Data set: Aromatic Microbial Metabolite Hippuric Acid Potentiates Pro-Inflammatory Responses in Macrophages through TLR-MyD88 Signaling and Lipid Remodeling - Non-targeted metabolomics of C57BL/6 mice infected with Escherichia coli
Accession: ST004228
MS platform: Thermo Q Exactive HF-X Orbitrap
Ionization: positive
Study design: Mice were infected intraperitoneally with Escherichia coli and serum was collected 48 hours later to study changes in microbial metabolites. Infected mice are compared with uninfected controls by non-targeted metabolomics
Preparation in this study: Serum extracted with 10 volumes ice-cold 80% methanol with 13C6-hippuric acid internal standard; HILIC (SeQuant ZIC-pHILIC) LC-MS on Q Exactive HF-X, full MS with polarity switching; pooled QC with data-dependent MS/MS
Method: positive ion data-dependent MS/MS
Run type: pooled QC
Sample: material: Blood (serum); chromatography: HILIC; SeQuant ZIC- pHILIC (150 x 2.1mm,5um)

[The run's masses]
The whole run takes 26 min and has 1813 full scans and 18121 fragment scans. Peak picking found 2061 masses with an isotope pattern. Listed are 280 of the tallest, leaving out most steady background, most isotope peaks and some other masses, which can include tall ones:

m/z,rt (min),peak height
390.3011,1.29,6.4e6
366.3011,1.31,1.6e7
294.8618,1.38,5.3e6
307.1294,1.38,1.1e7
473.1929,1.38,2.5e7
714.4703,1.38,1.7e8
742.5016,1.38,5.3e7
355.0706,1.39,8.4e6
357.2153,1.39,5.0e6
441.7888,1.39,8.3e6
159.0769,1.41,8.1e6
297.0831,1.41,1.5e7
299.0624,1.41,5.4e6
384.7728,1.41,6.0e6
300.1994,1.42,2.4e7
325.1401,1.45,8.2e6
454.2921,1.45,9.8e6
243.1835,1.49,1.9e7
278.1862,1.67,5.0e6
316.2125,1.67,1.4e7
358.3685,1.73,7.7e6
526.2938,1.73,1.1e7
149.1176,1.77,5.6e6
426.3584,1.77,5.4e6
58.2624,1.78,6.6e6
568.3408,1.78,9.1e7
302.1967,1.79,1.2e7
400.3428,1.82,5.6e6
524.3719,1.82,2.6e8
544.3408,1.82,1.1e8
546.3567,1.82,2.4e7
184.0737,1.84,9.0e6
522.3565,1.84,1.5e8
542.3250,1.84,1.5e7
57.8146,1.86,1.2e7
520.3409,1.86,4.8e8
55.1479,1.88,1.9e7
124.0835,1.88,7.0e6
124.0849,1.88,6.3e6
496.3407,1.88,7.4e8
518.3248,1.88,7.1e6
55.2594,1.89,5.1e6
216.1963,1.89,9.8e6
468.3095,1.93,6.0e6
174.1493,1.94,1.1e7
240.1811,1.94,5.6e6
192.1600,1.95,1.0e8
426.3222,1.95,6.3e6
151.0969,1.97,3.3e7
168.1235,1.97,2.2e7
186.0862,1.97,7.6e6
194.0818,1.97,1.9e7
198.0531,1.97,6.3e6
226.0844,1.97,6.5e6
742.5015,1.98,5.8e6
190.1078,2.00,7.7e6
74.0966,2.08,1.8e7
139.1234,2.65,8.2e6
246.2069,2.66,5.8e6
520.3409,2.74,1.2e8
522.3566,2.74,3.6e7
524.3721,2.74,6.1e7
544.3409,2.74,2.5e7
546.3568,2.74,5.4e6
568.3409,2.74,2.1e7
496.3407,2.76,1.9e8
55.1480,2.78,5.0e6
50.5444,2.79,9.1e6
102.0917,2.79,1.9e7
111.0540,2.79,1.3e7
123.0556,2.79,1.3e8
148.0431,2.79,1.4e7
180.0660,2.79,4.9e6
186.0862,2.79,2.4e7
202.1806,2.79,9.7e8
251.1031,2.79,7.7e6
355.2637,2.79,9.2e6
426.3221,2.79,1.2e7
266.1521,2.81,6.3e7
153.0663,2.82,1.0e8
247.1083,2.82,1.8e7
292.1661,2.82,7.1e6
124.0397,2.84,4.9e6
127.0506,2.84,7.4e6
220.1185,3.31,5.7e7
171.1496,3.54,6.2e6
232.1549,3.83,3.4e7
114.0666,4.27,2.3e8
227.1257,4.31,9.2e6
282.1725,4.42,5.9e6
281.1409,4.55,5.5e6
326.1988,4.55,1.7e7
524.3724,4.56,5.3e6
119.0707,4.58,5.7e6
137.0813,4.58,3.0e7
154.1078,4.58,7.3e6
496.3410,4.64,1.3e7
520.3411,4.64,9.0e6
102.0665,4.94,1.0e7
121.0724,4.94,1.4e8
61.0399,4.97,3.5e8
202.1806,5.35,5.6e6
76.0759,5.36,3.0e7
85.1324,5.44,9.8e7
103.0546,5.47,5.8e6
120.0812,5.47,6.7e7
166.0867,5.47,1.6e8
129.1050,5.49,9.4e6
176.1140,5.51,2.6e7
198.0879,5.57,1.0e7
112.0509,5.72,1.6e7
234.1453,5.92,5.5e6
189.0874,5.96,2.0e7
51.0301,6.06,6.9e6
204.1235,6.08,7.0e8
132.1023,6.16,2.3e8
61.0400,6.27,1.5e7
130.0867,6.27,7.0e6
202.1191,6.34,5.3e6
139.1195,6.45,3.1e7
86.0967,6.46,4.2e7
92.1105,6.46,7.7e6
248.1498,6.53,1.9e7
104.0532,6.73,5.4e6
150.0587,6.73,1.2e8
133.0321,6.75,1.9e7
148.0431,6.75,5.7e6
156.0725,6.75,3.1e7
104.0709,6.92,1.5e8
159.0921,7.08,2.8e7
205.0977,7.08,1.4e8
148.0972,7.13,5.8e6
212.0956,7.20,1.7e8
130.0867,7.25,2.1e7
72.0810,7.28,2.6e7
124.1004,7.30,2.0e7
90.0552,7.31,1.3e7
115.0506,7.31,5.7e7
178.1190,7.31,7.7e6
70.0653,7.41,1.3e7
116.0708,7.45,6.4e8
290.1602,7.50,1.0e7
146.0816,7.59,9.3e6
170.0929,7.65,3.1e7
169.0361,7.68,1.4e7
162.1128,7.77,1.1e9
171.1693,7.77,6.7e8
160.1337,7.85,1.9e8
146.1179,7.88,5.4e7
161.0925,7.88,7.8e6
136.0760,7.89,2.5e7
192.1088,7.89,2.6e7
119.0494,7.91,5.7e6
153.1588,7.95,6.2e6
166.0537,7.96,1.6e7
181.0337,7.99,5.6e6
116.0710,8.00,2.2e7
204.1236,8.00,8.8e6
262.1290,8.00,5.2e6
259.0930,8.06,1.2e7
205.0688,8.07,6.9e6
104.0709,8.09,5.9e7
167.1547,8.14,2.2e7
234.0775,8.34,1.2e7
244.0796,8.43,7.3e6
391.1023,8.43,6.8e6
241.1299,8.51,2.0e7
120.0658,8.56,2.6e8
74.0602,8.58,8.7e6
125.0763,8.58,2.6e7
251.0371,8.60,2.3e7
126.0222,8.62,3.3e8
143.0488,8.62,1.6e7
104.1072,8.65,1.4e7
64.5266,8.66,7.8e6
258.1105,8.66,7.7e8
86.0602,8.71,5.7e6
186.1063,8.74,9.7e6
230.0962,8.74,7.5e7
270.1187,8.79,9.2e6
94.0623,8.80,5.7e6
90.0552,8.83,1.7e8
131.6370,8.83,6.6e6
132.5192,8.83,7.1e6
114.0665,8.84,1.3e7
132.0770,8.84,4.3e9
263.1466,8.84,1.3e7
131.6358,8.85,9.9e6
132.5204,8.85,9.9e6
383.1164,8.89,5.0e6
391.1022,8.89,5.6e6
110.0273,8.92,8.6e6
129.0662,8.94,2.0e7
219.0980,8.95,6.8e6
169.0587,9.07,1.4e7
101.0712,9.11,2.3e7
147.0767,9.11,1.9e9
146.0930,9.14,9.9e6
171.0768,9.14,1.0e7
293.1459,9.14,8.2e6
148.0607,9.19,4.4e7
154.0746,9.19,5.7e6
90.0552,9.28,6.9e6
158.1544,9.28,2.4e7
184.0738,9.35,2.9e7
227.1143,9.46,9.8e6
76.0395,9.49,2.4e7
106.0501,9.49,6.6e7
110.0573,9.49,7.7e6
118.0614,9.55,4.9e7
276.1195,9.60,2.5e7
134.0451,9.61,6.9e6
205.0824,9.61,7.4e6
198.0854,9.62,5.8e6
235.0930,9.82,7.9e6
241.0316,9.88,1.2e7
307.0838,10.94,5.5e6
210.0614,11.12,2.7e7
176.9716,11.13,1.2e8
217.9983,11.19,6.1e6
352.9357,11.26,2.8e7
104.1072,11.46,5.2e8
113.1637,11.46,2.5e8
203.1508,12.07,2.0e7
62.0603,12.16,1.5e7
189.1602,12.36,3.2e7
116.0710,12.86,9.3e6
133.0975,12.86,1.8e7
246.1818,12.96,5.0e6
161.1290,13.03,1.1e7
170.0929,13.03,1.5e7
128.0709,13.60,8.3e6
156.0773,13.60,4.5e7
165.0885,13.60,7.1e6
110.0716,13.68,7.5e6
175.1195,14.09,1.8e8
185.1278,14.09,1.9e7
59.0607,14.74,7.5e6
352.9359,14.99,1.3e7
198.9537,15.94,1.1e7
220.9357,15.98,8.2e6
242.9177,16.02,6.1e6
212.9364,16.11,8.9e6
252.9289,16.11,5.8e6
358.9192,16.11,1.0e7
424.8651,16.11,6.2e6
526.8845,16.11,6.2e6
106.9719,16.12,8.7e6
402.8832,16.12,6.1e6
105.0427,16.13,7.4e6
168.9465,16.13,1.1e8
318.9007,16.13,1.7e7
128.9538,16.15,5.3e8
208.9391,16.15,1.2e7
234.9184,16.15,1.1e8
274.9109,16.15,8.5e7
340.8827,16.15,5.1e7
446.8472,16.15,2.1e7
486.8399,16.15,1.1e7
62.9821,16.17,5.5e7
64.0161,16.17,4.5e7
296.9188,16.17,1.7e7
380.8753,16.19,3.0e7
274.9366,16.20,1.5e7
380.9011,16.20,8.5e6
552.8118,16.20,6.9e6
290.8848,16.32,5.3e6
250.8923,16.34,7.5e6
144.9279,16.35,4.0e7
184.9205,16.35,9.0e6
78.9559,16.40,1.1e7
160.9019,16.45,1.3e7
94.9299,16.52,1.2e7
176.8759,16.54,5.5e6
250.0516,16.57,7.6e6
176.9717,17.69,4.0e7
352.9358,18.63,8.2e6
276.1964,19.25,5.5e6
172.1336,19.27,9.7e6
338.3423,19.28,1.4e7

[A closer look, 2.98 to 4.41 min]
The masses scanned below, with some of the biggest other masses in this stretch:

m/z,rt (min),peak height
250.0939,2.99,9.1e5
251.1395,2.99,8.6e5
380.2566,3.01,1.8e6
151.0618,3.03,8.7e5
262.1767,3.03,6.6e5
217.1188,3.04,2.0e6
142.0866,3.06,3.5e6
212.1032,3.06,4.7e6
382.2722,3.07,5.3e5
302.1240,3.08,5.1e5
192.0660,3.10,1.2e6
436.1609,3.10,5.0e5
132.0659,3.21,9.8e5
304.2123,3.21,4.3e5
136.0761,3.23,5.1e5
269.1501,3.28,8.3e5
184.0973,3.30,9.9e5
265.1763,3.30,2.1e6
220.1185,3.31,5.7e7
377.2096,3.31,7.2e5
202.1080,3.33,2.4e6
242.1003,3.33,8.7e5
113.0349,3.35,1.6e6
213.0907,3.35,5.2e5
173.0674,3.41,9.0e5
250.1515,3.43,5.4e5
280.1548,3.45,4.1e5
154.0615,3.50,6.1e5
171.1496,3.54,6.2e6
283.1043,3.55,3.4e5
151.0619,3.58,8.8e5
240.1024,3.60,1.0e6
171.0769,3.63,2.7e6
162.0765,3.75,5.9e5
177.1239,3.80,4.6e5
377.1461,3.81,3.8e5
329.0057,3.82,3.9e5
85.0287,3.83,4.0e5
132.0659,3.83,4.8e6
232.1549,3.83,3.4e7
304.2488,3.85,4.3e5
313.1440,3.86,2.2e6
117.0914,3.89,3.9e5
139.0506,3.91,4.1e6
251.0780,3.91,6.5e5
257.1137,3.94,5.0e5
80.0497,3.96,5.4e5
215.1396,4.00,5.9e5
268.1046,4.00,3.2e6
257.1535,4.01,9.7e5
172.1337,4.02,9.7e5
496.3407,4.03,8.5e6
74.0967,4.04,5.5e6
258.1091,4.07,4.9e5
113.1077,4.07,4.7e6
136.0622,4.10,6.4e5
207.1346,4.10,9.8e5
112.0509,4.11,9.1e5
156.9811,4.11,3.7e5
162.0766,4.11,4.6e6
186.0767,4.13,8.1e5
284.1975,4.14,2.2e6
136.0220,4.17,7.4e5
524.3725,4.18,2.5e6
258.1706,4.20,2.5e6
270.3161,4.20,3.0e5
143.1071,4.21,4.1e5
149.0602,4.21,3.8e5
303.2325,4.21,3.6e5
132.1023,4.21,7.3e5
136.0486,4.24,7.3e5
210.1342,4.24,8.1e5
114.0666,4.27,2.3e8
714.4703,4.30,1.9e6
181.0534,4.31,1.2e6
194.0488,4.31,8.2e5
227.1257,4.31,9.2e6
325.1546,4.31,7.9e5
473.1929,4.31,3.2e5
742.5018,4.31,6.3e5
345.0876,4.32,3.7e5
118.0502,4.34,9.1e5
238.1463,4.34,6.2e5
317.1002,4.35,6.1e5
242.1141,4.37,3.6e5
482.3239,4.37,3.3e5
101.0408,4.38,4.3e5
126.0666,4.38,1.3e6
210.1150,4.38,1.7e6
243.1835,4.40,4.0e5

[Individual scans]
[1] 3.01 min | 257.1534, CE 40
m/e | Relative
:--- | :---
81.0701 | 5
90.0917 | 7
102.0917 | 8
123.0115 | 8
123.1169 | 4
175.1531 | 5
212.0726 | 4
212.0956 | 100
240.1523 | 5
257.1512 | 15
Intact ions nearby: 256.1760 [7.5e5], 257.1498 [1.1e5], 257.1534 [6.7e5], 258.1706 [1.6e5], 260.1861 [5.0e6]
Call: Precursor loses C2H7N to 212.0956. Low-mass fragments fit 90.0917 C4H12NO+, 81.0701 C6H9+.

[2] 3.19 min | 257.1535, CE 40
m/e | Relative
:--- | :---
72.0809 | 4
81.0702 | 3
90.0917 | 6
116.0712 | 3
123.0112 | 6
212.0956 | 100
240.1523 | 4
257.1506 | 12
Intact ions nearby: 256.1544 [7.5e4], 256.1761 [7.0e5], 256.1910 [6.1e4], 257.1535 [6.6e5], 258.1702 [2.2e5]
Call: Precursor loses C2H7N to 212.0956. Low-mass fragments fit 90.0917 C4H12NO+.

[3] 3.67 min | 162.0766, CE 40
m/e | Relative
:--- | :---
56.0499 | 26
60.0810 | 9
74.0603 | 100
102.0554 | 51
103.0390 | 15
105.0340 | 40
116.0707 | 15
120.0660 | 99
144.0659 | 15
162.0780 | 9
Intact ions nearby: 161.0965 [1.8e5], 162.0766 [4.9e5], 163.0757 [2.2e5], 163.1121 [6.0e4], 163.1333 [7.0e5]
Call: C6H12NO4+; most likely C6H11NO4 as [M+H]+. No structure assigned. Likely class: Carboxylic acids and derivatives.
Candidates for C6H11NO4 [M+H]+, with the chance of each:
N-acetyl-threonine, CC(=O)NC(C(=O)O)C(C)O 16%
other 84%
Assigned peaks:
m/z 162.0780 C6H12NO4+ precursor
m/z 144.0659 C6H10NO3+ loss of H2O
m/z 120.0660 C4H10NO3+ loss of C2H2O
m/z 116.0707 C5H10NO2+ loss of CH2O2
m/z 103.0390 C4H7O3+ loss of C2H5NO
m/z 102.0554 C4H8NO2+ loss of C2H4O2
m/z 74.0603 C3H8NO+ loss of C3H4O3
m/z 60.0810 C3H10N+
m/z 56.0499 C3H6N+

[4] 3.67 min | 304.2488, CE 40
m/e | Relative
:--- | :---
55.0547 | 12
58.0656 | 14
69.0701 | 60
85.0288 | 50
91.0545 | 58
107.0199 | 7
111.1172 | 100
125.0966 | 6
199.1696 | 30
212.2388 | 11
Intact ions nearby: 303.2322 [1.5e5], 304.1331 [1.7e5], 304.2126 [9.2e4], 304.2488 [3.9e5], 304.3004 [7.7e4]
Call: Ion formula C16H34NO4+; adduct and structure open. Likely class: Carboxylic acids and derivatives.
Assigned peaks:
m/z 212.2388 C14H30N+ loss of C2H4O4
m/z 199.1696 C12H23O2+
m/z 125.0966 C8H13O+
m/z 111.1172 C8H15+
m/z 91.0545 C7H7+
m/z 85.0288 C4H5O2+
m/z 69.0701 C5H9+
m/z 55.0547 C4H7+

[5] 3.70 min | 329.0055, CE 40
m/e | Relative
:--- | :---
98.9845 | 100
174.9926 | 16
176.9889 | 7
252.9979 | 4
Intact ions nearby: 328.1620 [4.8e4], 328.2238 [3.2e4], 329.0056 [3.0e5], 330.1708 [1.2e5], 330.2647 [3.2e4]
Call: Tentative composition C9H19Cl3O4P+. Likely class: Organic phosphoric acids and derivatives. The selected precursor is its M+2 isotope peak.

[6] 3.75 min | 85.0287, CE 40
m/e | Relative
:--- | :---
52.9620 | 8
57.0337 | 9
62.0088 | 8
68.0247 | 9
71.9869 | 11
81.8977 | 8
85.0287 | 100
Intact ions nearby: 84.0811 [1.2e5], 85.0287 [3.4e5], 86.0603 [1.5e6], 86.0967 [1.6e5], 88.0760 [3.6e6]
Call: Tentative composition C4H5O2+. May be an in-source fragment.

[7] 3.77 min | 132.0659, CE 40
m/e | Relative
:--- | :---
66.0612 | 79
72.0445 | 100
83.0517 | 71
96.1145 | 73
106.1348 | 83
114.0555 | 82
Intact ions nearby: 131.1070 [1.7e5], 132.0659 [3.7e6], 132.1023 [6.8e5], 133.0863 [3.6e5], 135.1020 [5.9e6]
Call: C5H10NO3+; most likely C5H9NO3 as [M+H]+. No structure assigned. Some main peaks are unassigned, so the spectrum may be mixed.

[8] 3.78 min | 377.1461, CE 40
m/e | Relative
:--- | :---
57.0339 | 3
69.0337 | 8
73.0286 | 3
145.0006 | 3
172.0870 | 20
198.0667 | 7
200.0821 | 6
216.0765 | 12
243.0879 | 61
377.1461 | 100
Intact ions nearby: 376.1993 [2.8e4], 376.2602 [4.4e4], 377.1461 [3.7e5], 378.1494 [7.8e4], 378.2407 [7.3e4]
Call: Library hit: Riboflavin; C17H20N4O6; [M+H]+; C(C(O)C(O)C(O)CO)n1c2nc(=O)[nH]c(=O)c-2nc2cc(C)c(C)cc21. (Pteridines and derivatives).
Assigned peaks:
m/z 377.1461 C17H21N4O6+ precursor
m/z 216.0765 C11H10N3O2+
m/z 200.0821 C11H10N3O+
m/z 198.0667 C11H8N3O+
m/z 172.0870 C10H10N3+
m/z 73.0286 C3H5O2+
m/z 69.0337 C4H5O+
m/z 57.0339 C3H5O+

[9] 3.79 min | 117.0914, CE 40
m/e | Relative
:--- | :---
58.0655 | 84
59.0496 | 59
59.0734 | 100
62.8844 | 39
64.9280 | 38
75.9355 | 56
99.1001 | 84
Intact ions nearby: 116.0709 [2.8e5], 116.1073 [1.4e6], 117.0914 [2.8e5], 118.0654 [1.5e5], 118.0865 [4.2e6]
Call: Tentative composition C6H13O2+. Some main peaks are unassigned, so the spectrum may be mixed.

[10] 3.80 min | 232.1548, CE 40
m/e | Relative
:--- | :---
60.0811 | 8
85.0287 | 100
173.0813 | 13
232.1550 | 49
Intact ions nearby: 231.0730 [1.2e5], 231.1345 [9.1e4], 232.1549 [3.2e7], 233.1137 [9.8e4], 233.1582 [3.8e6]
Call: CAR 4:0, C11H22NO4, [M]+ (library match). Compound class: acylcarnitine.
Assigned peaks:
m/z 232.1550 C11H22NO4+ precursor
m/z 173.0813 C8H13O4+ loss of C3H9N
m/z 85.0287 C4H5O2+
m/z 60.0811 C3H10N+

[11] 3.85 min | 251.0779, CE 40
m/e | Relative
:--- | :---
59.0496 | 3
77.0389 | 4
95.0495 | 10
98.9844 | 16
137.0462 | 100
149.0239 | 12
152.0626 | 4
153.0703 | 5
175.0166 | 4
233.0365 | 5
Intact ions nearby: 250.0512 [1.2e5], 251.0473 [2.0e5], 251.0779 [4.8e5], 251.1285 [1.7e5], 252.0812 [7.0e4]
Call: Tentative composition C10H11N4O4+. The spectrum may be mixed.
Candidates, with the chance of each:
Inosine, O=c1nc[nH]c2c1ncn2C1OC(CO)C(O)C1O as [M+H-H2O]+ 9%
3-hydroxy-5-(6-oxo-1H-purin-9-yl)oxolane-2-carbaldehyde, O=CC1OC(n2cnc3c(O)ncnc32)CC1O as [M+H]+ (in silico) 5%
O=c1[nH]cnc2c1ncn2C1OC(CO)=CC1O as [M+H]+ 4%
other 82%
Assigned peaks:
m/z 149.0239 C8H5O3+
m/z 137.0462 C5H5N4O+
m/z 95.0495 C6H7O+
m/z 77.0389 C6H5+

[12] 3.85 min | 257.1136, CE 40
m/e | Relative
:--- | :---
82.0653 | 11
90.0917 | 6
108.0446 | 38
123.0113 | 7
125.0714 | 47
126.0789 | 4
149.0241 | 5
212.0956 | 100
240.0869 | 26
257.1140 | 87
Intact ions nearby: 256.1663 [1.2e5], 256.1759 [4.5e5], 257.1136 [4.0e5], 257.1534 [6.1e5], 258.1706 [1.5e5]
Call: C11H17N2O5+; most likely C11H16N2O5 as [M+H]+. No structure assigned. The spectrum may be mixed.
Candidates for C11H16N2O5 [M+H]+, with the chance of each:
1-(beta-Ribofuranosyl)-1,4-dihydronicotinamide, NC(=O)C1=CN(C2OC(CO)C(O)C2O)C=CC1 49%
other 51%
Assigned peaks:
m/z 257.1140 C11H17N2O5+ precursor
m/z 240.0869 C11H14NO5+ loss of NH3
m/z 149.0241 C8H5O3+
m/z 125.0714 C6H9N2O+
m/z 108.0446 C6H6NO+
m/z 90.0917 C4H12NO+
m/z 82.0653 C5H8N+

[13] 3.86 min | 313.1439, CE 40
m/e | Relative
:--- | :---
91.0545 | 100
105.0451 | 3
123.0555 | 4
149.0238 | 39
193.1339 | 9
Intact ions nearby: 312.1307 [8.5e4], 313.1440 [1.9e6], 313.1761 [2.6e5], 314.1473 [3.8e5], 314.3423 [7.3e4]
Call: Likely Benzyl butyl phthalate, CCCCOC(=O)c1ccccc1C(=O)OCc1ccccc1 or a close isomer (C19H20O4, [M+H]+). Likely class: Benzene and substituted derivatives.
Assigned peaks:
m/z 149.0238 C8H5O3+
m/z 91.0545 C7H7+

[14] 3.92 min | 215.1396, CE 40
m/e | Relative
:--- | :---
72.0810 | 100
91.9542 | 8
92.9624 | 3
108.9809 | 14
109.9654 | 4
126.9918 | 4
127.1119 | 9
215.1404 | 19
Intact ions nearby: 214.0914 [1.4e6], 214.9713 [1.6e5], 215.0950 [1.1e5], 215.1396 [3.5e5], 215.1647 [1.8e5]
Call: Ion formula C10H19N2O3+; adduct and structure open.
Assigned peaks:
m/z 215.1404 C10H19N2O3+ precursor
m/z 127.1119 C8H15O+ loss of C2H4N2O2
m/z 72.0810 C4H10N+

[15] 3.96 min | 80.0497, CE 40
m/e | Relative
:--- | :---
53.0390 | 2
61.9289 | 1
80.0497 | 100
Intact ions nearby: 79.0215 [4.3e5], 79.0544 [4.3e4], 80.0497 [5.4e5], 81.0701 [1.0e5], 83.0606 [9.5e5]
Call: Ion formula C5H6N+; adduct and structure open. May be an in-source fragment.
Assigned peaks:
m/z 80.0497 C5H6N+ precursor
m/z 53.0390 C4H5+ loss of HCN

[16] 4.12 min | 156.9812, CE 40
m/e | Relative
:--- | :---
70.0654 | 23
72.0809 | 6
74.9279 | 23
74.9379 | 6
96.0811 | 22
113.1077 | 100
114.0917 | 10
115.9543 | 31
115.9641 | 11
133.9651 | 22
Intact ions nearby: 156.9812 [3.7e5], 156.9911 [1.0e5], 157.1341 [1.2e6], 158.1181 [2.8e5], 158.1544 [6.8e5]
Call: No annotation. The spectrum may be mixed.

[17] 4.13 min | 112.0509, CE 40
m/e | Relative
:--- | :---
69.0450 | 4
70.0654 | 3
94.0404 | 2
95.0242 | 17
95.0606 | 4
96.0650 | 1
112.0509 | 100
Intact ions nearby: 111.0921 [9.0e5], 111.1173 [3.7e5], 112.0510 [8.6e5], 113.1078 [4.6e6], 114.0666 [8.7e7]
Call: Ion formula C4H6N3O+; adduct and structure open. Likely class: Diazines.
Assigned peaks:
m/z 112.0509 C4H6N3O+ precursor
m/z 95.0242 C4H3N2O+ loss of NH3
m/z 94.0404 C4H4N3+ loss of H2O
m/z 69.0450 C3H5N2+ loss of HNCO

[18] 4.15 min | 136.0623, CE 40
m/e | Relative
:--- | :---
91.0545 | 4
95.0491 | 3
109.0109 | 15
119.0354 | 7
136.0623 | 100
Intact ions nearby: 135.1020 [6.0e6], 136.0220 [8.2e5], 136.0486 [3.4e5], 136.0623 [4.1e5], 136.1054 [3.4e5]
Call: Ion formula C5H6N5+; adduct and structure open. May be an in-source fragment. The spectrum may be mixed.

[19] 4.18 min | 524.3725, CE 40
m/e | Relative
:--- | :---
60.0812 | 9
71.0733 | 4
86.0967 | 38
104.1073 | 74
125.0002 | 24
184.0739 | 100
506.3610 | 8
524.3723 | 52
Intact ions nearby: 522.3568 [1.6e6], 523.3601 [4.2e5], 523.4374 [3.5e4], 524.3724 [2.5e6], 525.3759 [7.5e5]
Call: Level 3: LPC 18:0 | C26H54NO7P | [M+H]+.
Assigned peaks:
m/z 524.3723 C26H55NO7P+ precursor
m/z 506.3610 C26H53NO6P+ loss of H2O
m/z 184.0739 C5H15NO4P+
m/z 125.0002 C2H6O4P+
m/z 104.1073 C5H14NO+
m/z 86.0967 C5H12N+
m/z 60.0812 C3H10N+

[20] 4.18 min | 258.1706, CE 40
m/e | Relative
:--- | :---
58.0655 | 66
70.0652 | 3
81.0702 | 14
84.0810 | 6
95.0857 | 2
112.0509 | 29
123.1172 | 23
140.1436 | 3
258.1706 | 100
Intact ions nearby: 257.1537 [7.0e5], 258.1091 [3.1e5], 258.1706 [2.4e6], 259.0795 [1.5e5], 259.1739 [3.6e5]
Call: C13H24NO4+; most likely C13H23NO4 as [M+H]+. No structure assigned.
Candidates for C13H23NO4 [M+H]+, with the chance of each:
4-oxo-4-(2,2,6,6-tetramethylpiperidin-4-yl)oxybutanoic acid, CC1(C)CC(OC(=O)CCC(=O)O)CC(C)(C)N1 39%
COC(=O)CC(=O)OC1CC(C)(C)NC(C)(C)C1 7%
other 54%
Assigned peaks:
m/z 258.1706 C13H24NO4+ precursor
m/z 140.1436 C9H18N+
m/z 123.1172 C9H15+
m/z 84.0810 C5H10N+
m/z 81.0702 C6H9+
m/z 70.0652 C4H8N+
m/z 58.0655 C3H8N+

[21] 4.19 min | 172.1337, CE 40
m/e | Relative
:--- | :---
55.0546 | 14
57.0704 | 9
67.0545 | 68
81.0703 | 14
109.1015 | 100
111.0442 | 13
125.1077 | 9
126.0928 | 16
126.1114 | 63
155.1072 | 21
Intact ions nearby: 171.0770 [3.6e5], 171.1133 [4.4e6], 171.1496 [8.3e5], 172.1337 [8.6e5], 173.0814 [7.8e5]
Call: Ion formula C9H18NO2+; adduct and structure open.
Assigned peaks:
m/z 155.1072 C9H15O2+ loss of NH3
m/z 109.1015 C8H13+ loss of CH5NO2
m/z 81.0703 C6H9+ loss of C3H9NO2
m/z 67.0545 C5H7+
m/z 57.0704 C4H9+
m/z 55.0546 C4H7+

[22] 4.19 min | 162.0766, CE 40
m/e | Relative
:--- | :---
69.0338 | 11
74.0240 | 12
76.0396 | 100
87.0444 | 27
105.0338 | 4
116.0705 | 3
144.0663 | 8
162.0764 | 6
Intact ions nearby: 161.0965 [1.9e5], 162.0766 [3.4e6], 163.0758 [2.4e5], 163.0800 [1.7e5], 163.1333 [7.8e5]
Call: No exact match. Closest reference: 3-hydroxybutyroyl alanine, CC(O)CC(=O)NC(C)C(=O)O ([M+H]+ 176.0917), shifted by -14.0157 (-CH2). Formula C6H11NO4, [M+H]+. Probably one CH2 fewer (demethylated form or lower homolog); the site is not known.
Assigned peaks:
m/z 162.0764 C6H12NO4+ precursor
m/z 144.0663 C6H10NO3+ loss of H2O
m/z 116.0705 C5H10NO2+ loss of CH2O2
m/z 87.0444 C4H7O2+ loss of C2H5NO2
m/z 76.0396 C2H6NO2+ loss of C4H6O2
m/z 74.0240 C2H4NO2+ loss of C4H8O2
m/z 69.0338 C4H5O+ loss of C2H7NO3

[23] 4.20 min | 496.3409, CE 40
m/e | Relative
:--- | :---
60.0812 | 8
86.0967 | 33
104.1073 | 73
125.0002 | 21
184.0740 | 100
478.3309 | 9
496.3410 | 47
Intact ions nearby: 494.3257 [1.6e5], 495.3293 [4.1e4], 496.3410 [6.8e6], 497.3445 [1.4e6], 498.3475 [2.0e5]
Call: Lipid: LPC 16:0 (C24H50NO7P, [M+H]+). The spectrum gives chain length, not branching or attachment site.
Assigned peaks:
m/z 496.3410 C24H51NO7P+ precursor
m/z 478.3309 C24H49NO6P+ loss of H2O
m/z 184.0740 C5H15NO4P+
m/z 125.0002 C2H6O4P+
m/z 104.1073 C5H14NO+
m/z 86.0967 C5H12N+
m/z 60.0812 C3H10N+

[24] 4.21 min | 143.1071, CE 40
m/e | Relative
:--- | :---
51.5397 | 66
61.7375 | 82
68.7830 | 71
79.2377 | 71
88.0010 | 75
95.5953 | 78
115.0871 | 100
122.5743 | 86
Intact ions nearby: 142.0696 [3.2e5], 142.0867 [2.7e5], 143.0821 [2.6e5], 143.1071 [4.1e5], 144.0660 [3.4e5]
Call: Tentative composition C8H15O2+. This ion alone may not settle the call. The spectrum may be mixed.

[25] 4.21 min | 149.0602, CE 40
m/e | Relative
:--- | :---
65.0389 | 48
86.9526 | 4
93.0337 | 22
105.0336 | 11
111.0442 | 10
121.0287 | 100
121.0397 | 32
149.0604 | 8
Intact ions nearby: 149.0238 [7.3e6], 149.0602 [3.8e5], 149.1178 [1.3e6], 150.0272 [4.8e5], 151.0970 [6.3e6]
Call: Ion formula C9H9O2+; adduct and structure open.
Candidates for C9H10O3 [M+H-H2O]+, with the chance of each:
Ethyl salicylate, CCOC(=O)c1ccccc1O 20%
2-Ethoxybenzoic acid, CCOc1ccccc1C(=O)O 3%
other 77%
Assigned peaks:
m/z 149.0604 C9H9O2+ precursor
m/z 121.0287 C7H5O2+ loss of C2H4
m/z 111.0442 C6H7O2+ loss of C3H2
m/z 105.0336 C7H5O+ loss of C2H4O
m/z 93.0337 C6H5O+ loss of C3H4O
m/z 65.0389 C5H5+ loss of C4H4O2

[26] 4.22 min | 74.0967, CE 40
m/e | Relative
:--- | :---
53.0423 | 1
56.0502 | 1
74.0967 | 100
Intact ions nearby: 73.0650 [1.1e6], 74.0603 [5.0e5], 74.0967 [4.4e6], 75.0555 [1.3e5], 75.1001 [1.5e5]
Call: Ion formula C4H12N+; adduct and structure open. May be an in-source fragment.

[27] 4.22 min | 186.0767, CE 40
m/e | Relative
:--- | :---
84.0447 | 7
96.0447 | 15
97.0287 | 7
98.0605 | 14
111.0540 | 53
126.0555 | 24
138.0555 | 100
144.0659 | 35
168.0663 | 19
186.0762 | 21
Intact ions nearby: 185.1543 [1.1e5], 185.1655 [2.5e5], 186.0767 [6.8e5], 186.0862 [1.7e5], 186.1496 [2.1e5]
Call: Ion formula C8H12NO4+; adduct and structure open. Likely class: Organooxygen compounds.
Assigned peaks:
m/z 186.0762 C8H12NO4+ precursor
m/z 168.0663 C8H10NO3+ loss of H2O
m/z 144.0659 C6H10NO3+ loss of C2H2O
m/z 138.0555 C7H8NO2+ loss of CH4O2
m/z 126.0555 C6H8NO2+ loss of C2H4O2
m/z 98.0605 C5H8NO+ loss of C3H4O3
m/z 97.0287 C5H5O2+ loss of C3H7NO2
m/z 96.0447 C5H6NO+ loss of C3H6O3
m/z 84.0447 C4H6NO+

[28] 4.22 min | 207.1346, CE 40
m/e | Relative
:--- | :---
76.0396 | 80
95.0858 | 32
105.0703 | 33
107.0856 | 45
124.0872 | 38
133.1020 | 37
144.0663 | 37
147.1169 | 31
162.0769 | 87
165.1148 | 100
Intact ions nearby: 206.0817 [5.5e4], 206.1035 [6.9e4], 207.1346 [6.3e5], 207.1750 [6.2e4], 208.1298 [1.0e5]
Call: Ion formula C8H19N2O4+; adduct and structure open. Likely class: Carboxylic acids and derivatives. A better scan would help confirm this.
Assigned peaks:
m/z 162.0769 C6H12NO4+ loss of C2H7N
m/z 144.0663 C6H10NO3+
m/z 95.0858 C7H11+
m/z 76.0396 C2H6NO2+

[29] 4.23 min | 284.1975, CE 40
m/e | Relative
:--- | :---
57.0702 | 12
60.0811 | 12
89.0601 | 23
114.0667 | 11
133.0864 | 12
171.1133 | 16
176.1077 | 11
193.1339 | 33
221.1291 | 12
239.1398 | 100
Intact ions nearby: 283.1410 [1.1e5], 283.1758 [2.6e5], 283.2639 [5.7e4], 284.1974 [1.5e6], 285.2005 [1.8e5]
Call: Tentative composition C14H26N3O3+.
Assigned peaks:
m/z 239.1398 C12H19N2O3+ loss of C2H7N
m/z 221.1291 C12H17N2O2+
m/z 193.1339 C11H17N2O+ loss of C3H9NO2
m/z 176.1077 C11H14NO+
m/z 171.1133 C8H15N2O2+
m/z 114.0667 C4H8N3O+
m/z 60.0811 C3H10N+
m/z 57.0702 C4H9+

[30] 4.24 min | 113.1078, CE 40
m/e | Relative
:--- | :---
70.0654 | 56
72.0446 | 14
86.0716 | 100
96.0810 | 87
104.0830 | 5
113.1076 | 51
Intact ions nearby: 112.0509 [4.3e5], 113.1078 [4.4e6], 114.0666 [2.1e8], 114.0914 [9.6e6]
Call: Ion formula C6H13N2+; adduct and structure open.
Candidates, with the chance of each:
N-acetylputrescine, CC(=O)NCCCCN as [M+H-H2O]+ 26%
2,4,5-trimethyl-2,3-dihydro-1H-imidazole, CC1=C(C)NC(C)N1 as [M+H]+ 6%
5,6-dimethyl-1,2,3,6-tetrahydropyrazine, CC1=NCCNC1C as [M+H]+ 3%
1-[(2R)-pyrrolidin-2-yl]ethanimine, CC(=N)C1CCCN1 as [M+H]+ 3%
other 62%
Assigned peaks:
m/z 113.1076 C6H13N2+ precursor
m/z 96.0810 C6H10N+ loss of NH3
m/z 70.0654 C4H8N+ loss of C2H5N

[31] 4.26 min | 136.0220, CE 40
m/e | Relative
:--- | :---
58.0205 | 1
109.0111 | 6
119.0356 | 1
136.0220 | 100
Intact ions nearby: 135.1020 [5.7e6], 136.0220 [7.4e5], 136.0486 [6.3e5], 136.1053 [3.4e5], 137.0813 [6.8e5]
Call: Ion formula C7H6NS+; adduct and structure open.
Assigned peaks:
m/z 136.0220 C7H6NS+ precursor
m/z 109.0111 C6H5S+ loss of HCN

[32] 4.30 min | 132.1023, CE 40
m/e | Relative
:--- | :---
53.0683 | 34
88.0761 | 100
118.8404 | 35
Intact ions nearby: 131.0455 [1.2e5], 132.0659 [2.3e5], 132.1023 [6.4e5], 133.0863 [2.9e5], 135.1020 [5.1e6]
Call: Ion formula C6H14NO2+; adduct and structure open.
Assigned peaks:
m/z 88.0761 C4H10NO+ loss of C2H4O

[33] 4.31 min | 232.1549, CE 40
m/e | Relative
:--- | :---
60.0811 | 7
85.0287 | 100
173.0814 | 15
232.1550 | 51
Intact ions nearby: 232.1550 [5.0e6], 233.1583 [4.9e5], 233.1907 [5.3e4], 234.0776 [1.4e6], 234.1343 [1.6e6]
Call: [M]+ of CAR 4:0, C11H22NO4; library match, given at the level the spectrum supports. The spectrum gives chain length, not branching or attachment site. Compound class: acylcarnitine.
Assigned peaks:
m/z 232.1550 C11H22NO4+ precursor
m/z 173.0814 C8H13O4+ loss of C3H9N
m/z 85.0287 C4H5O2+
m/z 60.0811 C3H10N+

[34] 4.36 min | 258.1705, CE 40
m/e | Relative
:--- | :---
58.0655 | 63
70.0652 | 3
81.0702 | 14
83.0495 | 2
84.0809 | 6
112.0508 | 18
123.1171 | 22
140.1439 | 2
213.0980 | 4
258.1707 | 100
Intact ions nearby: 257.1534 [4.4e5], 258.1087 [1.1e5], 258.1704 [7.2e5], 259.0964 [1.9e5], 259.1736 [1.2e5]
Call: C13H24NO4+; most likely C13H23NO4 as [M+H]+. No structure assigned.
Candidates for C13H23NO4 [M+H]+, with the chance of each:
4-oxo-4-(2,2,6,6-tetramethylpiperidin-4-yl)oxybutanoic acid, CC1(C)CC(OC(=O)CCC(=O)O)CC(C)(C)N1 39%
COC(=O)CC(=O)OC1CC(C)(C)NC(C)(C)C1 7%
other 54%
Assigned peaks:
m/z 258.1707 C13H24NO4+ precursor
m/z 123.1171 C9H15+
m/z 84.0809 C5H10N+
m/z 81.0702 C6H9+
m/z 70.0652 C4H8N+
m/z 58.0655 C3H8N+

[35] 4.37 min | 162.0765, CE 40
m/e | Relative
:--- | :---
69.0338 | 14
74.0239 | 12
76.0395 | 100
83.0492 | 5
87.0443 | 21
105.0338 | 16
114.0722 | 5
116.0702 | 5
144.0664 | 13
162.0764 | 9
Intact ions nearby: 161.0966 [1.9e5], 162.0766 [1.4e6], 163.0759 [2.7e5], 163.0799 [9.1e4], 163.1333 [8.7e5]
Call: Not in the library, but it fragments like 3-hydroxybutyroyl alanine (CC(O)CC(=O)NC(C)C(=O)O) offset by -14.0157 = -CH2. That gives C6H11NO4 ([M+H]+). Probably one CH2 fewer (demethylated form or lower homolog); the site is not known. The scaffold is a hypothesis.
Assigned peaks:
m/z 162.0764 C6H12NO4+ precursor
m/z 144.0664 C6H10NO3+ loss of H2O
m/z 116.0702 C5H10NO2+ loss of CH2O2
m/z 87.0443 C4H7O2+ loss of C2H5NO2
m/z 76.0395 C2H6NO2+ loss of C4H6O2
m/z 74.0239 C2H4NO2+ loss of C4H8O2
m/z 69.0338 C4H5O+ loss of C2H7NO3

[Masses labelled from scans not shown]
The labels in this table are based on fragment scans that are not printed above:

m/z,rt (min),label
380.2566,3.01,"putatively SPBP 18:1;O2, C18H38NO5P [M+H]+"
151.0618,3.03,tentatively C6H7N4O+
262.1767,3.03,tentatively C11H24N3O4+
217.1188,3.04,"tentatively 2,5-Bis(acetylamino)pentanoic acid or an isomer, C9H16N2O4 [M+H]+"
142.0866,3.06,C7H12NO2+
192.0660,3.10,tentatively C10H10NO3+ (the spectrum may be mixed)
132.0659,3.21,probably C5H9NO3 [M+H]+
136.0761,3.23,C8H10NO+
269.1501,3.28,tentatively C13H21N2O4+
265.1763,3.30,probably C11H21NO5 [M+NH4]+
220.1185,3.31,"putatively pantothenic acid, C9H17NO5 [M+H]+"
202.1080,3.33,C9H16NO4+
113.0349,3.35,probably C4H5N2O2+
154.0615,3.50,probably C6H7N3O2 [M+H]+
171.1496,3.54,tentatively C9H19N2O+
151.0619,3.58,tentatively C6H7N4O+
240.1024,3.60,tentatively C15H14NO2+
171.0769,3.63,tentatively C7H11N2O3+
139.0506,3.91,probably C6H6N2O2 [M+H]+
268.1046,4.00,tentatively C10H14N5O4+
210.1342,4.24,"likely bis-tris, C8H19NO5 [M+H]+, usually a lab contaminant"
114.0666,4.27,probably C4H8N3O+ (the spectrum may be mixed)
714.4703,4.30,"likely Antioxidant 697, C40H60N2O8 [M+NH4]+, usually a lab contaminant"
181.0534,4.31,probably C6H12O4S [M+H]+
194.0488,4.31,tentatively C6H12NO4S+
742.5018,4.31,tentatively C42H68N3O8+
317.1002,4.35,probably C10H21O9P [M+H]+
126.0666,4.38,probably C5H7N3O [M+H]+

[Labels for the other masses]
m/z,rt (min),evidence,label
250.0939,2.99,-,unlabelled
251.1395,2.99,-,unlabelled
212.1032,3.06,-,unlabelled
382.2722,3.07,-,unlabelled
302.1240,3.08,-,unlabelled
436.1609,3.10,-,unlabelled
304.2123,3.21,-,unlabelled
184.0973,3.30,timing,probably [M+H-2H2O]+ of the molecule that gives 220.1185 (putatively pantothenic acid)
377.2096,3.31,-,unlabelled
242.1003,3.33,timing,probably [M+Na]+ of the molecule that gives 220.1185 (putatively pantothenic acid)
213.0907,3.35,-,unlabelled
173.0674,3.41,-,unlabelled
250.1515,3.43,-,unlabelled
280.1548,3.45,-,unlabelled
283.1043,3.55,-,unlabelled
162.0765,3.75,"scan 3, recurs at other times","probably C6H11NO4 [M+H]+ (perhaps background, or a peak's tail)"
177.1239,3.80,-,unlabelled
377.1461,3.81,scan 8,"putatively Riboflavin, C17H20N4O6 [M+H]+"
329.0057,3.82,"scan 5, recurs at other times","perhaps an isotope peak of C9H19Cl3O4P+ (perhaps background, or a peak's tail)"
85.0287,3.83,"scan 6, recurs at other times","tentatively C4H5O2+ (perhaps background, or a peak's tail)"
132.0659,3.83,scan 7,probably C5H9NO3 [M+H]+ (the spectrum may be mixed)
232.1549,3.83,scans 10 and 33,"putatively CAR 4:0, C11H22NO4 [M]+"
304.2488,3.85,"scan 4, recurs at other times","C16H34NO4+ (perhaps background, or a peak's tail)"
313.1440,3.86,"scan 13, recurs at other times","likely Benzyl butyl phthalate or an isomer, C19H20O4 [M+H]+, usually a lab contaminant (perhaps background, or a peak's tail)"
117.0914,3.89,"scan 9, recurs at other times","tentatively C6H13O2+ (the spectrum may be mixed) (perhaps background, or a peak's tail)"
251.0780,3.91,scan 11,tentatively C10H11N4O4+ (the spectrum may be mixed)
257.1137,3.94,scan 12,probably C11H16N2O5 [M+H]+ (the spectrum may be mixed)
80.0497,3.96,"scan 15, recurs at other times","probably C5H6N+ (perhaps background, or a peak's tail)"
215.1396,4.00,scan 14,C10H19N2O3+
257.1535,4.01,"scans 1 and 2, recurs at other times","unlabelled (perhaps background, or a peak's tail)"
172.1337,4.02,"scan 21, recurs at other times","C9H18NO2+ (perhaps background, or a peak's tail)"
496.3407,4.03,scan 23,"LPC 16:0, C24H50NO7P [M+H]+"
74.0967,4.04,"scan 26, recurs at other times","probably C4H12N+ (perhaps background, or a peak's tail)"
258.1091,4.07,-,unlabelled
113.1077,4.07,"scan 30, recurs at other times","C6H13N2+ (perhaps background, or a peak's tail)"
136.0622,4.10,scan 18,probably C5H6N5+ (the spectrum may be mixed)
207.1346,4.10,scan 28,probably C8H19N2O4+
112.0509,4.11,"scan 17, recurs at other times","C4H6N3O+ (perhaps background, or a peak's tail)"
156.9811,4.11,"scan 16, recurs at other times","unlabelled (perhaps background, or a peak's tail)"
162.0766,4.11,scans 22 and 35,probably C6H11NO4 [M+H]+
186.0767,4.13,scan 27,C8H12NO4+
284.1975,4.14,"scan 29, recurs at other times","tentatively C14H26N3O3+ (perhaps background, or a peak's tail)"
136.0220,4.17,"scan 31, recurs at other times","C7H6NS+ (perhaps background, or a peak's tail)"
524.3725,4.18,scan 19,"LPC 18:0, C26H54NO7P [M+H]+"
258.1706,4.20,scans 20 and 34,probably C13H23NO4 [M+H]+
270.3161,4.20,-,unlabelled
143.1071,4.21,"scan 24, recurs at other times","tentatively C8H15O2+ (the spectrum may be mixed) (perhaps background, or a peak's tail)"
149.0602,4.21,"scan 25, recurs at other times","C9H9O2+ (perhaps background, or a peak's tail)"
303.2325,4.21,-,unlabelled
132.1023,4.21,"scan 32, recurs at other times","C6H14NO2+ (perhaps background, or a peak's tail)"
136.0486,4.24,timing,probably [M+Na]+ of the molecule that gives 114.0666 (C4H7N3O)
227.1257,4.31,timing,probably [2M+H]+ of the molecule that gives 114.0666 (C4H7N3O)
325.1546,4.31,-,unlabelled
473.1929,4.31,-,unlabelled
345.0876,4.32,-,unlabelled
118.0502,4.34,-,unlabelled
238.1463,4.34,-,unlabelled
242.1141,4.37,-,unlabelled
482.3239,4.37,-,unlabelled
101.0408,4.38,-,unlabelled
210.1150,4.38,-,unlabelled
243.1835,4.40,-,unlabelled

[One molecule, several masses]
- At 3.31 min, 3 masses probably come from one molecule, putatively pantothenic acid (C9H17NO5): 220.1185 [M+H]+, 242.1003 [M+Na]+ and 184.0973 [M+H-2H2O]+.
- At 4.27 min, 3 masses probably come from one molecule, C4H7N3O: 114.0666 [M+H]+, 136.0486 [M+Na]+ and 227.1257 [2M+H]+.